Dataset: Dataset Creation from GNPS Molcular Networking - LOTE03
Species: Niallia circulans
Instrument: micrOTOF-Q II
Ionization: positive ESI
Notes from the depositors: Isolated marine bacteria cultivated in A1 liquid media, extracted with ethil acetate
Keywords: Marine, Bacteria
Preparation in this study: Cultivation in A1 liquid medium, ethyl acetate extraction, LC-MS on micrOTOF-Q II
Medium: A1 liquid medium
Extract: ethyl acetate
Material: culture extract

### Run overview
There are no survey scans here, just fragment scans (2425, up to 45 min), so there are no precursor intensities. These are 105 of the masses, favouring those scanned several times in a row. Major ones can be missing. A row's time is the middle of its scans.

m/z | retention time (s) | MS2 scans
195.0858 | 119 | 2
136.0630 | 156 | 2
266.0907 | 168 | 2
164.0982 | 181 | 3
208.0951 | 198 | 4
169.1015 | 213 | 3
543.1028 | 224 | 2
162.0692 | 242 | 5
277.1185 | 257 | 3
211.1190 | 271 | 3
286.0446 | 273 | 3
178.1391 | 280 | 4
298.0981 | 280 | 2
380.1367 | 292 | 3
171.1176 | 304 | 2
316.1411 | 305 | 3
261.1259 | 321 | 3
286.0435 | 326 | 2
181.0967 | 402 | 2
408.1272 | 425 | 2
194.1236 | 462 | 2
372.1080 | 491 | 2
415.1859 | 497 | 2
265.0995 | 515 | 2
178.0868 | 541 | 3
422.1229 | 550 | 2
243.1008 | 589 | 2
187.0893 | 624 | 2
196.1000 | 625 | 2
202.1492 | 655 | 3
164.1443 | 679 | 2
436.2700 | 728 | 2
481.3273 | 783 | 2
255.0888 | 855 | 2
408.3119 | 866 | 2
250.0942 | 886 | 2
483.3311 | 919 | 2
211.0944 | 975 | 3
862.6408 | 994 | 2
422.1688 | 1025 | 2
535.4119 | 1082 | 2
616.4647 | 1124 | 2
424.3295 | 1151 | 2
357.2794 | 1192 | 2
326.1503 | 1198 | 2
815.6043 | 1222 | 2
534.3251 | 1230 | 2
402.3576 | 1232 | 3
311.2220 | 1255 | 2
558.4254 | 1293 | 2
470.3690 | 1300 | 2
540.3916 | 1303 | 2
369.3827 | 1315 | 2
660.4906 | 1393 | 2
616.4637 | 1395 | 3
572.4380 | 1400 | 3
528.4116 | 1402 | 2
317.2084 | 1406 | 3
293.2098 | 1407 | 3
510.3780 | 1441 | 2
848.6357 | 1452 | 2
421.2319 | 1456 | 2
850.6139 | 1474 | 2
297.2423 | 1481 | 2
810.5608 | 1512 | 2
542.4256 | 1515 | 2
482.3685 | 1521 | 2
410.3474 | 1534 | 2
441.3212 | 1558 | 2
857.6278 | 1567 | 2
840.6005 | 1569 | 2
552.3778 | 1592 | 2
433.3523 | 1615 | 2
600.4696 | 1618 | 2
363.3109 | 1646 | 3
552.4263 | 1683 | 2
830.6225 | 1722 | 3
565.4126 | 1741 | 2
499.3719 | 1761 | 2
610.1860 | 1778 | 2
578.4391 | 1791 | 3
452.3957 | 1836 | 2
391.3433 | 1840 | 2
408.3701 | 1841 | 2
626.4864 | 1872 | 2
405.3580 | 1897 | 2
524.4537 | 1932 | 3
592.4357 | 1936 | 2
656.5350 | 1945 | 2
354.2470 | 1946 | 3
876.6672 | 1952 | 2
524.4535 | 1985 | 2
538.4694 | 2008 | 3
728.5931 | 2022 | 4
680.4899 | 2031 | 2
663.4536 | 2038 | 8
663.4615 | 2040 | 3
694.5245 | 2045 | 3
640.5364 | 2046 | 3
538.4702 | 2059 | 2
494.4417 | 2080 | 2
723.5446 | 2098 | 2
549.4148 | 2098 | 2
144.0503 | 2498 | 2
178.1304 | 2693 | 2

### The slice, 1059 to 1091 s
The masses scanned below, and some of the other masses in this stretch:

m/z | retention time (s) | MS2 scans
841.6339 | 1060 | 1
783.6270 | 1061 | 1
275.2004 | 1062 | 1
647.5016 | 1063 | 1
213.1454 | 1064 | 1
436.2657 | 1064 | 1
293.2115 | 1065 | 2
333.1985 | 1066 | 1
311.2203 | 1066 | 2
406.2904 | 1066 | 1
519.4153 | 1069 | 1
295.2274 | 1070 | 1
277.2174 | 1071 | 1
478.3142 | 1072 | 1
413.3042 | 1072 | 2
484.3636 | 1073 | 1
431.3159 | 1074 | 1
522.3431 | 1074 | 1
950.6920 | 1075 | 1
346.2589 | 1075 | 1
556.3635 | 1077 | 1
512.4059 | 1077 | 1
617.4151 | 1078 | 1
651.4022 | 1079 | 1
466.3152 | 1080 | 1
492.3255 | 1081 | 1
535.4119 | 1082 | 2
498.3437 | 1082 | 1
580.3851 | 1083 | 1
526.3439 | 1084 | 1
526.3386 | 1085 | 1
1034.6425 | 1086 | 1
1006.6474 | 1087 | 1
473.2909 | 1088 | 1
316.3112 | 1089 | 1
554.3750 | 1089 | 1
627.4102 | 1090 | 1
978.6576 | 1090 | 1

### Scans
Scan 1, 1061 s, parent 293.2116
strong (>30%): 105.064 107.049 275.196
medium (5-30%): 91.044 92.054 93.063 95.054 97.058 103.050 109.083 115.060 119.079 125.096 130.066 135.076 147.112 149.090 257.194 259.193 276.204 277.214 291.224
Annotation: Likely formula C18H28O3 ([M+H]+, ion C18H29O3+). Much of the strong signal is not assigned to this ion.

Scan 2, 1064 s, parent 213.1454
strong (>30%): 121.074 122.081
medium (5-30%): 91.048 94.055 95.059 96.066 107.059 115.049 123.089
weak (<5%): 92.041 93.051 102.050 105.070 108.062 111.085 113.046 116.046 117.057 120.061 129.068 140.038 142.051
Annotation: Mass differences fit C3H9NO2 to 122.081. Small ions: 122.081 C4H12NO3+. No confident formula. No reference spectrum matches.

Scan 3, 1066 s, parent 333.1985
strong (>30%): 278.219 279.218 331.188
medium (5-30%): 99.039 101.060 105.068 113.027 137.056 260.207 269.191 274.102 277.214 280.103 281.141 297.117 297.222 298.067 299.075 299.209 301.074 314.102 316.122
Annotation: Mass differences fit H2S to 299.209, HCl to 297.222. No confident formula. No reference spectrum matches.

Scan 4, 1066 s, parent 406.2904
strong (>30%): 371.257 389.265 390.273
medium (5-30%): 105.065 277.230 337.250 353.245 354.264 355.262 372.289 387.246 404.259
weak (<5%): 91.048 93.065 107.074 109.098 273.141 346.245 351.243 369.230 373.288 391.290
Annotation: Mass differences fit NH3 to 389.265. Small ions: 105.065 C3H9N2O2+. Tentative formulas, best first: C19H40N3O6+, score 0.30. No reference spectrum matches.

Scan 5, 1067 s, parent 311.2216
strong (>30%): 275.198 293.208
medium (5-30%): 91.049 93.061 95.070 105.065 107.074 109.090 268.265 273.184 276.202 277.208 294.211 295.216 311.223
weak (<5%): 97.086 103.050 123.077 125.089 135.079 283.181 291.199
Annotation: Likely formula C18H30O4 ([M+H]+, ion C18H31O4+).

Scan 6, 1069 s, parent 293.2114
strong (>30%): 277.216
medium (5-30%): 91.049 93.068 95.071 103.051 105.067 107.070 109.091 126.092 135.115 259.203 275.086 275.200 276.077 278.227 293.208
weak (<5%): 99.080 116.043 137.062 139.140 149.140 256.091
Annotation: Comes out with scan 5, and together they fit one molecule, C18H30O4, as [M+H]+ there and [M+H-H2O]+ here. The ion is then C18H29O3+.

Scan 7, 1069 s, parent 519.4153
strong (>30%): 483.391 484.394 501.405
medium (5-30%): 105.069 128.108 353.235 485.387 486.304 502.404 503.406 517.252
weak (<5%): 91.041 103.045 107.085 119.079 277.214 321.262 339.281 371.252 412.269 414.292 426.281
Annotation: Mass differences fit H2O to 501.405. Small ions: 128.108 C7H14NO+. No confident formula. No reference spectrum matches.

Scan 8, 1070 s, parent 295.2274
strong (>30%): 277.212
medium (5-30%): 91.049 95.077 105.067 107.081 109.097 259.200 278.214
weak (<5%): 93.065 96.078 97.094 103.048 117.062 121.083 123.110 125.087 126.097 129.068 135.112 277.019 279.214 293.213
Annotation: Likely formula C18H30O3 ([M+H]+, ion C18H31O3+). Much of the strong signal is not assigned to this ion.

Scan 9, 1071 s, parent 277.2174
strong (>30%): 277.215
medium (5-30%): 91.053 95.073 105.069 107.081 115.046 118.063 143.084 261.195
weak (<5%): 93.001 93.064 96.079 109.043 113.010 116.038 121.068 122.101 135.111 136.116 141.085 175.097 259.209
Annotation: Best ion formula, uncertain: C18H29O2+.

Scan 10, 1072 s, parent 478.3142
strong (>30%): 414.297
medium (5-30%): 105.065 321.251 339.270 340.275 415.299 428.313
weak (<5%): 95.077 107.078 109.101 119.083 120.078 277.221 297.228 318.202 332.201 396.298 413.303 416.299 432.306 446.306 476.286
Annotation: Mass differences fit CH2O2 + H2O to 414.297. Small ions: 105.065 C3H9N2O2+. No confident formula. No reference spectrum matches.

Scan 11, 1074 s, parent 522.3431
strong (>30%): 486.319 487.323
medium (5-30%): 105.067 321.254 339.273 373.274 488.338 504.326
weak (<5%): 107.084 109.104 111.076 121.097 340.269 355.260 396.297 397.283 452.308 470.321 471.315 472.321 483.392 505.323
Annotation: Likely formula C29H47NO7 ([M+H]+, ion C29H48NO7+). (p = 0.88).
Peak formulas, by exact mass:
m/z 373.274 C24H37O3+ loss of C5H11NO4
m/z 486.319 C29H44NO5+ loss of 2 H2O

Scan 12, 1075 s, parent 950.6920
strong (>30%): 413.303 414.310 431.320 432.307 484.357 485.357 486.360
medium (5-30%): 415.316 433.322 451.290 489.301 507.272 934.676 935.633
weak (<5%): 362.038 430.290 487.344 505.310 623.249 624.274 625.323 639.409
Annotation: Best ion formula, uncertain: C54H96NO12+. (p = 0.89). Likely class: Steroids and steroid derivatives. This ion alone may not settle the call.
Peak formulas, by exact mass:
m/z 413.303 C27H41O3+
m/z 451.290 C22H43O9+
m/z 484.357 C34H46NO+
m/z 487.344 C30H47O5+
m/z 489.301 C32H41O4+
m/z 625.323 C32H49O12+
m/z 639.409 C35H59O10+

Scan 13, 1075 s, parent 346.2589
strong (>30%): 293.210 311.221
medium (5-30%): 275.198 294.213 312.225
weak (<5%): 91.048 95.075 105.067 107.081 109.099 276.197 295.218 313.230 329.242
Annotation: Mass differences fit H2O + NH3 to 311.221. Tentative formulas, best first: C18H36NO5+, score 0.74. If C18H36NO5+: assigned ions: 311.221 C18H31O4+, 293.210 C18H29O3+. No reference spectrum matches.

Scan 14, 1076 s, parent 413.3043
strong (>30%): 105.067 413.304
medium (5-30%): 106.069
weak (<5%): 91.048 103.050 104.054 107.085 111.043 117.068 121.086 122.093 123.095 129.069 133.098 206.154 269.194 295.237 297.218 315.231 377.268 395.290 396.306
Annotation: Tentative formulas, best first: C22H41N2O5+, score 0.16. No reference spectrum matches.

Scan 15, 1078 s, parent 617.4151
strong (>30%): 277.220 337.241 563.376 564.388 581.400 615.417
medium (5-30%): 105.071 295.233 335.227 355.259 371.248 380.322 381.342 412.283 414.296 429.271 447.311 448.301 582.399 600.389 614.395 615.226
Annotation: Mass differences fit NH3 to 600.389. Small ions: 105.071 C8H9+. No confident formula. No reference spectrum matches.

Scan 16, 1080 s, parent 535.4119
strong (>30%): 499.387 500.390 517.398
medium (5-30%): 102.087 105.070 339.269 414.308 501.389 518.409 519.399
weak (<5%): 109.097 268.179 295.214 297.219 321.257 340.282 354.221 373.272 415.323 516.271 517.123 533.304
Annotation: Likely formula C31H54N2O5 ([M+H]+, ion C31H55N2O5+). (p = 0.90).
Peak formulas, by exact mass:
m/z 105.070 C8H9+
m/z 499.387 C31H51N2O3+ loss of 2 H2O
m/z 517.398 C31H53N2O4+ loss of H2O
Chance of each structure for C31H54N2O5 [M+H]+:
0.06 CC(=O)N(O)CCCCCNC(=O)CCC(C)C1CCC2C3C(O)CC4CC(O)CCC4(C)C3CCC12C (in silico)
0.05 CC(=O)N(O)CCCCCNC(=O)CCC(C)C1CCC2C3CCC4CC(O)CCC4(C)C3CC(O)C12C (in silico)
0.89 none of these

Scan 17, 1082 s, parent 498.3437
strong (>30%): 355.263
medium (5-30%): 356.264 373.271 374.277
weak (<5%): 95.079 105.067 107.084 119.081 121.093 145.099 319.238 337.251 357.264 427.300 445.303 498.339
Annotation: Likely formula C27H44O7 ([M+NH4]+, ion C27H48NO7+). (p = 0.94).
Peak formulas, by exact mass:
m/z 355.263 C24H35O2+
m/z 373.271 C24H37O3+
m/z 498.339 precursor
Chance of each structure for C27H44O7 [M+NH4]+:
0.22 CCOC(=O)OC1CCC2(C)C(C1)CC(O)C1C2CC(O)C2(C)C(C(C)CCC(=O)O)CCC12
0.78 none of these

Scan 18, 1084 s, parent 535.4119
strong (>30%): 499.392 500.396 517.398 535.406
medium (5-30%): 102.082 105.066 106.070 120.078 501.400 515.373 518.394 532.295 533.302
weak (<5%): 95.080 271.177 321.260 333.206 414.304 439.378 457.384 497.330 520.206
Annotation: Likely formula C31H54N2O5 ([M+H]+, ion C31H55N2O5+). (p = 0.81).
Peak formulas, by exact mass:
m/z 105.066 C3H9N2O2+
m/z 333.206 C20H29O4+
m/z 439.378 C27H51O4+ loss of C4H4N2O
m/z 499.392 C31H51N2O3+ loss of 2 H2O
m/z 517.398 C31H53N2O4+ loss of H2O
m/z 535.406 precursor

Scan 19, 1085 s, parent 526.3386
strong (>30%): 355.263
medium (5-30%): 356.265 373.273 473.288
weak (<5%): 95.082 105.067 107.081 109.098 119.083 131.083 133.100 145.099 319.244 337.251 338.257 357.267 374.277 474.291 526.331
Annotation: Composition C28H48NO8+; not identified further. Much of the strong signal is not assigned to this ion.

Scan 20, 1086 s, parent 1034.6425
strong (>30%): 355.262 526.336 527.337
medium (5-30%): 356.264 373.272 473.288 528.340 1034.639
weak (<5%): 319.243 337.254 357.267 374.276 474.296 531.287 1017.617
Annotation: Best ion formula, uncertain: C56H92NO16+. Much of the strong signal is not assigned to this ion.

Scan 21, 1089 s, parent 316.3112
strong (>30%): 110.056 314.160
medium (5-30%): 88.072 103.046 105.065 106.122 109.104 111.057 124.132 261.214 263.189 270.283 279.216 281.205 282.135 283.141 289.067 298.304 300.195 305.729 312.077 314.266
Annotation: Small ions: 105.065 C3H9N2O2+. No confident formula. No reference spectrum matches.

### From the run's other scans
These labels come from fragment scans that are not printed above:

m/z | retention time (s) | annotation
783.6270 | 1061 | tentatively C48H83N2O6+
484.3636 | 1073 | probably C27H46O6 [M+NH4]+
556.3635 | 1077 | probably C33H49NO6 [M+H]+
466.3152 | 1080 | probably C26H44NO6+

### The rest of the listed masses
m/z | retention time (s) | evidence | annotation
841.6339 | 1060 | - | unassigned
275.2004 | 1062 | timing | probably [M+H-2H2O]+ of the molecule that gives 311.2203 (C18H30O4)
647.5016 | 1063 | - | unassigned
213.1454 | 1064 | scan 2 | unassigned
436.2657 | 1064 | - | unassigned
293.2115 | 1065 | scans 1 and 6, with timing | probably [M+H-H2O]+ of the molecule that gives 311.2203 (C18H30O4)
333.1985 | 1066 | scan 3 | unassigned
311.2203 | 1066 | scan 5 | probably C18H30O4 [M+H]+
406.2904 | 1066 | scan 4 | unassigned
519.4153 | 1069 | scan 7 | unassigned
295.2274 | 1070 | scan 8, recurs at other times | probably C18H30O3 [M+H]+ (the spectrum may be mixed) (perhaps background, or a peak's tail)
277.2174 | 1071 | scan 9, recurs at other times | tentatively C18H29O2+ (perhaps background, or a peak's tail)
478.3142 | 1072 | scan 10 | unassigned
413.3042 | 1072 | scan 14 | unassigned
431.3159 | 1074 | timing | probably [M+H-2H2O]+ of the molecule that gives 484.3636 (C27H46O6)
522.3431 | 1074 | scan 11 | probably C29H47NO7 [M+H]+
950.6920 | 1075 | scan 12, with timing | probably [2M+NH4]+ of the molecule that gives 484.3636 (C27H46O6)
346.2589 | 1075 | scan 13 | unassigned
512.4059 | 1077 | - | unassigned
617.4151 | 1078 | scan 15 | unassigned
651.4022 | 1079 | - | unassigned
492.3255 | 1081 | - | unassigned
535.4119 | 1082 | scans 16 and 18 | probably C31H54N2O5 [M+H]+
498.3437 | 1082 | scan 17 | probably C27H44O7 [M+NH4]+
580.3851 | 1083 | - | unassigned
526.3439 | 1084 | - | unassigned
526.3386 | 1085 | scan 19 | probably C28H48NO8+ (the spectrum may be mixed)
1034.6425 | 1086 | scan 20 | tentatively C56H92NO16+ (the spectrum may be mixed)
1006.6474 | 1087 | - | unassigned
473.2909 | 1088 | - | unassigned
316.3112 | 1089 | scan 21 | unassigned
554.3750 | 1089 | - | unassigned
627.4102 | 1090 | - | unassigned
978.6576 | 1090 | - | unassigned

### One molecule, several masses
- At 1066 s, 3 masses probably come from one molecule, C18H30O4: 311.2203 [M+H]+, 293.2115 [M+H-H2O]+ and 275.2004 [M+H-2H2O]+.
- At 1073 s, 3 masses probably come from one molecule, C27H46O6: 484.3636 [M+NH4]+, 431.3159 [M+H-2H2O]+ and 950.6920 [2M+NH4]+.